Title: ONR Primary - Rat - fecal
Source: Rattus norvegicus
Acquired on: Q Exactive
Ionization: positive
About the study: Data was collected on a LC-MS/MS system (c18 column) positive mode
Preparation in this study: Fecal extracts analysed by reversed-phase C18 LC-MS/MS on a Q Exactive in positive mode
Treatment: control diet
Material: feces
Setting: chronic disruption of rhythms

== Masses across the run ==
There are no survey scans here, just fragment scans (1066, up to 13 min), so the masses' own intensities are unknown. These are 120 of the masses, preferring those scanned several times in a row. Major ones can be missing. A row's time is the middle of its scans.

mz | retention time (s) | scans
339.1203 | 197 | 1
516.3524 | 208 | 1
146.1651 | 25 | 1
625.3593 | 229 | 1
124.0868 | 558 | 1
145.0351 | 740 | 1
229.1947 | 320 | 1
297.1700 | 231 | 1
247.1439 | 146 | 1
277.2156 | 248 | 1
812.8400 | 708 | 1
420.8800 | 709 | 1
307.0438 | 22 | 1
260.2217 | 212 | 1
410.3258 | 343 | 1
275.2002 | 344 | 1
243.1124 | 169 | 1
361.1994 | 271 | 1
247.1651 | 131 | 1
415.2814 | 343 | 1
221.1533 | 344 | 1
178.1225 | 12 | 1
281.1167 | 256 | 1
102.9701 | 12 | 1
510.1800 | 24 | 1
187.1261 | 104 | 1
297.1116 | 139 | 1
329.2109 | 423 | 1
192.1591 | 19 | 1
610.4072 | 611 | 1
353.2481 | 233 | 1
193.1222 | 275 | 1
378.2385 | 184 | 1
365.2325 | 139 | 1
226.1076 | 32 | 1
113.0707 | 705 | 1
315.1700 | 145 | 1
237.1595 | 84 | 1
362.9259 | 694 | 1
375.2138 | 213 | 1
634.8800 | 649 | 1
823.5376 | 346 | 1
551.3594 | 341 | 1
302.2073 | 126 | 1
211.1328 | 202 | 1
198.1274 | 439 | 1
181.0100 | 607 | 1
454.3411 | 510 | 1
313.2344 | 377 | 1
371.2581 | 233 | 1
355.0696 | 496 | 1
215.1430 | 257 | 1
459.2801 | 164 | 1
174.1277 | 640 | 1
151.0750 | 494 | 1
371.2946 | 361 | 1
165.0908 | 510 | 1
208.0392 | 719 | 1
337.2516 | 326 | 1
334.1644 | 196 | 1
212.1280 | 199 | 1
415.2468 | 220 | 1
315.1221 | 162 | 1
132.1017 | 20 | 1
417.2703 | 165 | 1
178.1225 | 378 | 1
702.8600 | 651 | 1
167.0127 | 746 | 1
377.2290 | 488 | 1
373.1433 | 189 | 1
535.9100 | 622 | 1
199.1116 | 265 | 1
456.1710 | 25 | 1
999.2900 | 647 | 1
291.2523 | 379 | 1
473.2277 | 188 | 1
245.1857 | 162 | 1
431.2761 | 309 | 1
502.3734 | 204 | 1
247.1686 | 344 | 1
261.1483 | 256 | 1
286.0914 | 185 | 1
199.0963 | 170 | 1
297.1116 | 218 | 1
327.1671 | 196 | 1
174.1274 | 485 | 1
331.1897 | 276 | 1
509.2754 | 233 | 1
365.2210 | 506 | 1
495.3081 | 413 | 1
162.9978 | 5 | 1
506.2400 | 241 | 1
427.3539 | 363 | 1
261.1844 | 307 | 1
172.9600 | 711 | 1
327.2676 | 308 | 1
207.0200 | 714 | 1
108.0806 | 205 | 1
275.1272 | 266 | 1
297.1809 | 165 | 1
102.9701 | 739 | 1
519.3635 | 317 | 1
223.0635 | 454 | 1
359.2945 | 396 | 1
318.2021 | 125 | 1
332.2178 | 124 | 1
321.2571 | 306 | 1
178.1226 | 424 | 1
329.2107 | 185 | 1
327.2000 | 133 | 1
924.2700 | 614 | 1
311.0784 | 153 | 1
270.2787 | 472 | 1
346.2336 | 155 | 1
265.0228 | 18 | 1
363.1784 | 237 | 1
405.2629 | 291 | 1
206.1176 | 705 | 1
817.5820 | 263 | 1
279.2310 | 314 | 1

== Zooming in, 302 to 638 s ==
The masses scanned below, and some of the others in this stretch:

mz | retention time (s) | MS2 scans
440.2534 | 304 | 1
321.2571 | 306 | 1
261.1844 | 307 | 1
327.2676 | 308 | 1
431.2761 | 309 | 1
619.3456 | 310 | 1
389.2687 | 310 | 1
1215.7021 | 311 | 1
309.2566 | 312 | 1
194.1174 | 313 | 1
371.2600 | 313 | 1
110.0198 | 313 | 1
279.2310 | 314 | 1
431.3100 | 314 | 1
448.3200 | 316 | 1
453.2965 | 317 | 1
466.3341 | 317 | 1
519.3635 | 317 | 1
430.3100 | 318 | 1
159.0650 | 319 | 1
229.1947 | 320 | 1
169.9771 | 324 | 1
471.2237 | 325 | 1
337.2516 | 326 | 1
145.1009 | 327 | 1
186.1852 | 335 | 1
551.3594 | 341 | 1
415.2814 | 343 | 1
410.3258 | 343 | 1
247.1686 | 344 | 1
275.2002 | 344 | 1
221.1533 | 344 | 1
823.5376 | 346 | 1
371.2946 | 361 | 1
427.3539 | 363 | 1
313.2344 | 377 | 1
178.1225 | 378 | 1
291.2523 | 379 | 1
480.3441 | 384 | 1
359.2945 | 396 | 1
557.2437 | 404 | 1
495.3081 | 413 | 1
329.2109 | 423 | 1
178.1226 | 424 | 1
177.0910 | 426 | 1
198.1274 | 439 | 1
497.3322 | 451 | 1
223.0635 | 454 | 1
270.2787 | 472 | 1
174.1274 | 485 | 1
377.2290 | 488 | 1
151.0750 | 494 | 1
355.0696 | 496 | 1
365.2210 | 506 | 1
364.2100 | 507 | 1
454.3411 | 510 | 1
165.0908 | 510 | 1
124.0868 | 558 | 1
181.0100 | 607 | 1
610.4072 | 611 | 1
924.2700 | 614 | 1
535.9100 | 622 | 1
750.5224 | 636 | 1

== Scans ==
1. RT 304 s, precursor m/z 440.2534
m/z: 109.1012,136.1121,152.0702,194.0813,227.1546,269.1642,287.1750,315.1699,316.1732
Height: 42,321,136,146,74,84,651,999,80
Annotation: Ranked ion formulas (unconfirmed): C25H34N3O4+, score 0.52. If right, neutral C25H33N3O4, [M+H]+. If C25H34N3O4+: fragment formulas: 315.1699 C18H23N2O3+, 287.1750 C17H23N2O2+, 269.1642 C17H21N2O+, 227.1546 C15H19N2+, 194.0813 C10H12NO3+, 152.0702 C8H10NO2+, 136.1121 C9H14N+, 109.1012 C8H13+. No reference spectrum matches.

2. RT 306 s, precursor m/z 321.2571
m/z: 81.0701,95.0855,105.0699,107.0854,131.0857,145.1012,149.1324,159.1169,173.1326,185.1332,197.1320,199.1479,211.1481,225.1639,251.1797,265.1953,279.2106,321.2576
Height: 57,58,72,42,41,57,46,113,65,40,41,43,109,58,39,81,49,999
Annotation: Best ion formula, uncertain: C24H33+. A better scan would help confirm this.
Possible structures for C24H36O2 [M+H-2H2O]+ (probability):
  CC12CCC(O)CC1=CC(O)C1C2CCC2(C)C(C3=CCCC3)CCC12: 26%
  CC#CC(C)(O)C1CCC2C3CC=C4CC(O)CCC4(C)C3CCC21C: 5%
  CC12CCC(C3=CCCC3)CC1=CC(O)C1C2CCC2(C)C(O)CCC12: 5%
  C=CCC1(O)CC2C3CC=C4CC(O)CCC4(C)C3CCC2(C)C1=CC: 3%
  not listed: 61%
Peak formulas, by exact mass:
  321.2576: precursor
  279.2106: C21H27+ (C3H6 lost)
  265.1953: C20H25+ (C4H8 lost)
  251.1797: C19H23+ (C5H10 lost)
  225.1639: C17H21+ (C7H12 lost)
  211.1481: C16H19+
  199.1479: C15H19+
  197.1320: C15H17+
  185.1332: C14H17+
  173.1326: C13H17+
  159.1169: C12H15+
  149.1324: C11H17+
  145.1012: C11H13+
  131.0857: C10H11+
  107.0854: C8H11+
  105.0699: C8H9+
  95.0855: C7H11+
  81.0701: C6H9+

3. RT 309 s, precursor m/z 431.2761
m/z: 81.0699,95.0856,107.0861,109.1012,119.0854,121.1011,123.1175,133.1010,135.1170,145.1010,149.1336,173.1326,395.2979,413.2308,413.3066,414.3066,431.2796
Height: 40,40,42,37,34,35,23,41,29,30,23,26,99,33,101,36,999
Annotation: Ion C24H40NaO5+, likely [M+Na]+ of C24H40O5; structure open.
Possible structures for C24H40O5 [M+Na]+ (probability):
  Muricholic acid, CC(CCC(=O)O)C1CCC2C3C(O)C(O)C4CC(O)CCC4(C)C3CCC12C: 10%
  not listed: 90%
Peak formulas, by exact mass:
  431.2796: precursor
  173.1326: C13H17+
  145.1010: C11H13+
  135.1170: C10H15+
  133.1010: C10H13+
  123.1175: C9H15+
  121.1011: C9H13+
  119.0854: C9H11+
  109.1012: C8H13+
  107.0861: C8H11+
  95.0856: C7H11+
  81.0699: C6H9+

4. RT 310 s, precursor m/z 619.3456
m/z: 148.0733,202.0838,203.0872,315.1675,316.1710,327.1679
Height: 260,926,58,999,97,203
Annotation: [M+Na]+ of C33H48N4O6, probably Stercobilinogen, CCC1C(=O)NC(Cc2[nH]c(Cc3[nH]c(CC4NC(=O)C(C)C4CC)c(C)c3CCC(=O)O)c(CCC(=O)O)c2C)C1C.
Possible structures for C33H48N4O6 [M+Na]+ (probability):
  Stercobilinogen, CCC1C(=O)NC(Cc2[nH]c(Cc3[nH]c(CC4NC(=O)C(C)C4CC)c(C)c3CCC(=O)O)c(CCC(=O)O)c2C)C1C: 77%
  not listed: 23%
Peak formulas, by exact mass:
  202.0838: C10H13NNaO2+
  148.0733: C7H11NNaO+

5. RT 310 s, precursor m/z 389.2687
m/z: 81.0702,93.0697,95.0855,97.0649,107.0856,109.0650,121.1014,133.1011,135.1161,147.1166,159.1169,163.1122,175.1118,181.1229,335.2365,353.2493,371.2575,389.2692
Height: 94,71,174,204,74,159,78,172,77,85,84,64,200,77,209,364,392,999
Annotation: Likely 7alpha-hydroxy-3-oxochol-4-en-24-oate, CC(CCC(=O)O)C1CCC2C3C(O)CC4=CC(=O)CCC4(C)C3CCC12C or a close isomer (C24H36O4, [M+H]+). Likely class: Steroids and steroid derivatives.
Possible structures for C24H36O4 [M+H]+ (probability):
  7alpha-hydroxy-3-oxochol-4-en-24-oate, CC(CCC(=O)O)C1CCC2C3C(O)CC4=CC(=O)CCC4(C)C3CCC12C: 43%
  6beta-Hydroxy-3-oxochol-4-en-24-oic Acid, CC(CCC(=O)O)C1CCC2C3CC(O)C4=CC(=O)CCC4(C)C3CCC12C: 5%
  CC(CCC(=O)O)C1CCC2C3CCC4=CC(=O)CCC4(C)C3(O)CCC12C: 4%
  not listed: 48%
Peak formulas, by exact mass:
  389.2692: precursor
  371.2575: C24H35O3+ (H2O lost)
  335.2365: C24H31O+ (3 H2O lost)
  181.1229: C11H17O2+
  175.1118: C12H15O+
  163.1122: C11H15O+
  159.1169: C12H15+
  147.1166: C11H15+
  135.1161: C10H15+
  133.1011: C10H13+
  121.1014: C9H13+
  109.0650: C7H9O+
  107.0856: C8H11+
  97.0649: C6H9O+
  95.0855: C7H11+
  93.0697: C7H9+
  81.0702: C6H9+

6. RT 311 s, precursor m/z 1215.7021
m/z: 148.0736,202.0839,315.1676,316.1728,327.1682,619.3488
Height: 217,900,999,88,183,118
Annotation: Comes out with scan 4, and the two masses fit one molecule, C33H48N4O6, as [M+Na]+ there and [2M+Na]+ here. So this ion is probably C66H96N8NaO12+.
Peak formulas, by exact mass:
  148.0736: C7H11NNaO+

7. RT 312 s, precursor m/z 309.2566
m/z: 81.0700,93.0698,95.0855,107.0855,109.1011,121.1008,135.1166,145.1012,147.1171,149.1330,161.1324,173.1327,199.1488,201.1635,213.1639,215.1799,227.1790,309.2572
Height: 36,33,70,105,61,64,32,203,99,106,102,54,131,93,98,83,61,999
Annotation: Best ion formula, uncertain: C23H33+. A better scan would help confirm this.
Peak formulas, by exact mass:
  309.2572: precursor
  227.1790: C17H23+ (C6H10 lost)
  215.1799: C16H23+ (C7H10 lost)
  213.1639: C16H21+ (C7H12 lost)
  201.1635: C15H21+
  199.1488: C15H19+
  173.1327: C13H17+
  161.1324: C12H17+
  149.1330: C11H17+
  147.1171: C11H15+
  145.1012: C11H13+
  135.1166: C10H15+
  121.1008: C9H13+
  109.1011: C8H13+
  107.0855: C8H11+
  95.0855: C7H11+
  93.0698: C7H9+
  81.0700: C6H9+

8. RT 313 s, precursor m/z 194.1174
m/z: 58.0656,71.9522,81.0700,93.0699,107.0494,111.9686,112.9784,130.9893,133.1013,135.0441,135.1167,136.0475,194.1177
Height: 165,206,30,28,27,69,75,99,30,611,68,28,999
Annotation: Ion C11H16NO2+, likely [M]+ of C11H16NO2; structure open.
Possible structures for C11H16NO2 [M]+ (probability):
  (4-carboxyphenyl)methyl-trimethylazanium, C[N+](C)(C)Cc1ccc(C(=O)O)cc1: 48%
  (3-carboxyphenyl)methyl-trimethylazanium, C[N+](C)(C)Cc1cccc(C(=O)O)c1: 3%
  not listed: 49%
Peak formulas, by exact mass:
  194.1177: precursor
  135.1167: C10H15+ (CHNO2 lost)
  135.0441: C8H7O2+ (C3H9N lost)
  133.1013: C10H13+ (CH3NO2 lost)
  107.0494: C7H7O+ (C4H9NO lost)
  93.0699: C7H9+
  81.0700: C6H9+
  58.0656: C3H8N+

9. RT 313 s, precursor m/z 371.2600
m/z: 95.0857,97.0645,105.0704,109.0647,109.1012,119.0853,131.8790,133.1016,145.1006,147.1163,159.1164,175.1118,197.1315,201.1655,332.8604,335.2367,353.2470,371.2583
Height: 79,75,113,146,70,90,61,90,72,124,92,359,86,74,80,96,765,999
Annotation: By mass alone: 159.1164 C12H15+, 147.1163 C11H15+, 145.1006 C11H13+, 133.1016 C10H13+, 119.0853 C9H11+, 109.1012 C8H13+, 109.0647 C7H9O+, 105.0704 C8H9+, 95.0857 C7H11+. Formula: undetermined. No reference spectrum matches.

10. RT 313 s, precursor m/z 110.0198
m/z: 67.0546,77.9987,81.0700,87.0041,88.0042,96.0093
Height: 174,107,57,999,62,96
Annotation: Formula: undetermined. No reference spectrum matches.

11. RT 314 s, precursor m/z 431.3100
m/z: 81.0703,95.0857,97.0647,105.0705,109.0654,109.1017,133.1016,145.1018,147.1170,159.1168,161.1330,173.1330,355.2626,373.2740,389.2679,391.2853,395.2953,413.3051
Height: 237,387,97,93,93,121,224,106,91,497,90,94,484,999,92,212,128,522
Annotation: By mass alone: 173.1330 C13H17+, 161.1330 C12H17+, 159.1168 C12H15+, 147.1170 C11H15+, 145.1018 C11H13+, 133.1016 C10H13+, 109.1017 C8H13+, 109.0654 C7H9O+, 105.0705 C8H9+, 97.0647 C6H9O+, 95.0857 C7H11+, 81.0703 C6H9+. Formula: undetermined. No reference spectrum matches.

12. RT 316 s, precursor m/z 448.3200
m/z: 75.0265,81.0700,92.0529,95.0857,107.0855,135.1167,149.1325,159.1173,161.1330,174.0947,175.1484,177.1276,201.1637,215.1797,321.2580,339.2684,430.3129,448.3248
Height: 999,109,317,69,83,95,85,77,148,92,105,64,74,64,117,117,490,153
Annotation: By mass alone: 161.1330 C12H17+, 159.1173 C12H15+, 149.1325 C11H17+, 135.1167 C10H15+, 107.0855 C8H11+, 95.0857 C7H11+, 81.0700 C6H9+. Formula: undetermined. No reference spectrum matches.

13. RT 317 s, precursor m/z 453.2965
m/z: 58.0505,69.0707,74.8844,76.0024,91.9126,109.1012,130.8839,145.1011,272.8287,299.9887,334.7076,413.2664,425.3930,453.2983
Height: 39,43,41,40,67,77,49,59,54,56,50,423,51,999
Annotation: Ion C27H42NaO4+, likely [M+Na]+ of C27H42O4; structure open. Likely class: Steroids and steroid derivatives. This ion alone may not settle the call.
Peak formulas, by exact mass:
  453.2983: precursor
  413.2664: C24H38NaO4+ (C3H4 lost)
  145.1011: C11H13+
  109.1012: C8H13+
  69.0707: C5H9+

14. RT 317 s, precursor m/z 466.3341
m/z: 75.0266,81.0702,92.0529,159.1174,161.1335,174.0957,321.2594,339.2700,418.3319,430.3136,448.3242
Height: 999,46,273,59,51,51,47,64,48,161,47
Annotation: [M+H]+ of C27H47NO3S; a weak lead is CSCCNC(=O)CCC(C)C1CCC2C3CCC4CC(O)CCC4(C)C3CC(O)C12C or something close to it. Likely class: Steroids and steroid derivatives.
Possible structures for C27H47NO3S [M+H]+ (probability):
  CSCCNC(=O)CCC(C)C1CCC2C3CCC4CC(O)CCC4(C)C3CC(O)C12C: 25%
  CSCCNC(=O)CCC(C)C1CCC2C3C(O)CC4CC(O)CCC4(C)C3CCC12C: 19%
  not listed: 56%
Peak formulas, by exact mass:
  448.3242: C27H46NO2S+ (H2O lost)
  430.3136: C27H44NOS+ (2 H2O lost)
  418.3319: C26H44NO3+ (CH4S lost)
  174.0957: C8H16NOS+
  161.1335: C12H17+
  159.1174: C12H15+
  92.0529: C3H10NS+
  81.0702: C6H9+
  75.0266: C3H7S+

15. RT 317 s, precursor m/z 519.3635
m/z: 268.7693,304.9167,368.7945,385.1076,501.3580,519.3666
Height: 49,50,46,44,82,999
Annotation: Best ion formula, uncertain: C29H52NaO6+. A better scan would help confirm this.

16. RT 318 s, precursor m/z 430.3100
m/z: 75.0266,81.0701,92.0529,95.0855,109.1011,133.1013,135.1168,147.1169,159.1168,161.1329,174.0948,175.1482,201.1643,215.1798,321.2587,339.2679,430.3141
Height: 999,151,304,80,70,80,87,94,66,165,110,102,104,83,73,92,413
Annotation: By mass alone: 161.1329 C12H17+, 159.1168 C12H15+, 147.1169 C11H15+, 135.1168 C10H15+, 133.1013 C10H13+, 109.1011 C8H13+, 95.0855 C7H11+, 81.0701 C6H9+. Ranked ion formulas (unconfirmed): C25H45NNaOS+, score 0.10. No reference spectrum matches.

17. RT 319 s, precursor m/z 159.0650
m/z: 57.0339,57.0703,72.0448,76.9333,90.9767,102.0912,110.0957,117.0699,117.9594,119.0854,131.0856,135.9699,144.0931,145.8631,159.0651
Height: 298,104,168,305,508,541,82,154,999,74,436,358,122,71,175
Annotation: Likely inorganic or metal-containing ion. A better scan would help confirm this.

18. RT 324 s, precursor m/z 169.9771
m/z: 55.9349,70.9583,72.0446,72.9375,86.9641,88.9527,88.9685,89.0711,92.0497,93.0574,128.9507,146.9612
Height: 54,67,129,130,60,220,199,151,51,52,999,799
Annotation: Likely inorganic or metal-containing ion.

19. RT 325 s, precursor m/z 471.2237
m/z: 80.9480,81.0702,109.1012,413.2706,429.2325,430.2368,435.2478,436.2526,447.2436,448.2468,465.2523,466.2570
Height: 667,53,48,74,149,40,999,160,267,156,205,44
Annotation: Precursor loses HCl to 435.2478. By mass alone: 81.0702 C6H9+. Formula: undetermined. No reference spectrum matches.

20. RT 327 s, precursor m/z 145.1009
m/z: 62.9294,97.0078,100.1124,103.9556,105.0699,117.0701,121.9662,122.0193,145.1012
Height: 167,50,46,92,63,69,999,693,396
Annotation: Ion formula C11H13+; adduct and structure open. A better scan would help confirm this. Much of the strong signal is not assigned to this ion.

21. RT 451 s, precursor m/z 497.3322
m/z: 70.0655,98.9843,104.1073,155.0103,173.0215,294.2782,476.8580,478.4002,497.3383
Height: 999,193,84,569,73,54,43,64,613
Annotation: By mass alone: 104.1073 C5H14NO+, 70.0655 C4H8N+. Formula: undetermined. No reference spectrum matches.

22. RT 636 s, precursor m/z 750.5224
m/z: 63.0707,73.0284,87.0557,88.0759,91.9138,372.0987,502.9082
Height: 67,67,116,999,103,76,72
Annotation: By mass alone: 88.0759 C4H10NO+, 87.0557 C3H7N2O+, 73.0284 C3H5O2+. Formula: undetermined. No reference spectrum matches.

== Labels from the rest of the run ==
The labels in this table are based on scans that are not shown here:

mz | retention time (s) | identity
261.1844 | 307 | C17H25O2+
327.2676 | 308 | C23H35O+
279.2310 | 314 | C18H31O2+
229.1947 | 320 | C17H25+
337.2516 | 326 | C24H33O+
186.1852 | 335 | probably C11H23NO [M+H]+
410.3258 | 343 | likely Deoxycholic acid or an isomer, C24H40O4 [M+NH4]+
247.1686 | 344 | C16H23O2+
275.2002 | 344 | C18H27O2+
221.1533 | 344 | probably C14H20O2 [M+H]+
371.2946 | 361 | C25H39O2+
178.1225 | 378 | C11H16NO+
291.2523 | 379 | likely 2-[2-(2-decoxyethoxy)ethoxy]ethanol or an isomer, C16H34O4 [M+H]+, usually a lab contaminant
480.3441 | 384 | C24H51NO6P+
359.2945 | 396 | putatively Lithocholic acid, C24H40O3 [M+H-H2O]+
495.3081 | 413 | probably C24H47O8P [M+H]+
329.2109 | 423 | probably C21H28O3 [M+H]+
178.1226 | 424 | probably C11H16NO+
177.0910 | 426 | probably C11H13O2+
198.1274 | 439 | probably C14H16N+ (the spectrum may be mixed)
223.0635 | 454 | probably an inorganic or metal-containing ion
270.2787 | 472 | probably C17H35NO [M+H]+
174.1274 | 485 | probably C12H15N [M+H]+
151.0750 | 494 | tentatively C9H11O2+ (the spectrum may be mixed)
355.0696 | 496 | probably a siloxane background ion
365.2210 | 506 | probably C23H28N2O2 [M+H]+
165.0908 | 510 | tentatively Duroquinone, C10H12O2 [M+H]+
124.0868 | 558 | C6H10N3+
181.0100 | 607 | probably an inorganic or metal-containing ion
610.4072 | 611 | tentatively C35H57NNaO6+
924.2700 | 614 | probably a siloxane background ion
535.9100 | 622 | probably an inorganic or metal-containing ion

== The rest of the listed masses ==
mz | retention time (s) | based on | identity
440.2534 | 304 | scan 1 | unlabelled
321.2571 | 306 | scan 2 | tentatively C24H33+
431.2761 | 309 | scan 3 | probably C24H40O5 [M+Na]+
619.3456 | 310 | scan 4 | likely Stercobilinogen, C33H48N4O6 [M+Na]+
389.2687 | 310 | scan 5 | likely 7alpha-hydroxy-3-oxochol-4-en-24-oate or an isomer, C24H36O4 [M+H]+
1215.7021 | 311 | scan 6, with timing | probably [2M+Na]+ of the molecule that gives 619.3456 (likely Stercobilinogen)
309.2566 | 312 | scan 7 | tentatively C23H33+
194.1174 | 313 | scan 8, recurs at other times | probably C11H16NO2 [M]+ (perhaps background, or a peak's tail)
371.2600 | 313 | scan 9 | unlabelled
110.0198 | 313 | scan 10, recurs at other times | unlabelled (perhaps background, or a peak's tail)
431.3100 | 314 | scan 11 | unlabelled
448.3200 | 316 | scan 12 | unlabelled
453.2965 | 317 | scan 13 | probably C27H42O4 [M+Na]+
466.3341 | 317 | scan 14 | tentatively CSCCNC(=O)CCC(C)C1CCC2C3CCC4CC(O)CCC4(C)C3CC(O)C12C or an isomer, C27H47NO3S [M+H]+
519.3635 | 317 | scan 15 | tentatively C29H52NaO6+
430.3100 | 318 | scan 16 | unlabelled
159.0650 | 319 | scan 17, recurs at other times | probably an inorganic or metal-containing ion (perhaps background, or a peak's tail)
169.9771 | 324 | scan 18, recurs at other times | probably an inorganic or metal-containing ion (perhaps background, or a peak's tail)
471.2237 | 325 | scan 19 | unlabelled
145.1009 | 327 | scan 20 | probably C11H13+ (the spectrum may be mixed)
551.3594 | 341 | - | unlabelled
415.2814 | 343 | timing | probably [M+Na]+ of the molecule that gives 410.3258 (likely Deoxycholic acid or an isomer)
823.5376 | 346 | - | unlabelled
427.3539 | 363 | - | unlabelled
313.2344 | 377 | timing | probably [M+Na]+ of the molecule that gives 291.2523 (likely 2-[2-(2-decoxyethoxy)ethoxy]ethanol or an isomer), usually a lab contaminant
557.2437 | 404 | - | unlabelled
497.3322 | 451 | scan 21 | unlabelled
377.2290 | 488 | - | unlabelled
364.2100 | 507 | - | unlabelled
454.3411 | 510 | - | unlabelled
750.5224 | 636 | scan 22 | unlabelled

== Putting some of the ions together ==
- At 310 s, 2 masses probably come from one molecule, likely Stercobilinogen (C33H48N4O6): 619.3456 [M+Na]+ and 1215.7021 [2M+Na]+.
- At 343 s, 2 masses probably come from one molecule, likely Deoxycholic acid or an isomer (C24H40O4): 410.3258 [M+NH4]+ and 415.2814 [M+Na]+.
- At 379 s, 2 masses probably come from one molecule, likely 2-[2-(2-decoxyethoxy)ethoxy]ethanol or an isomer (C16H34O4), usually a lab contaminant: 291.2523 [M+H]+ and 313.2344 [M+Na]+.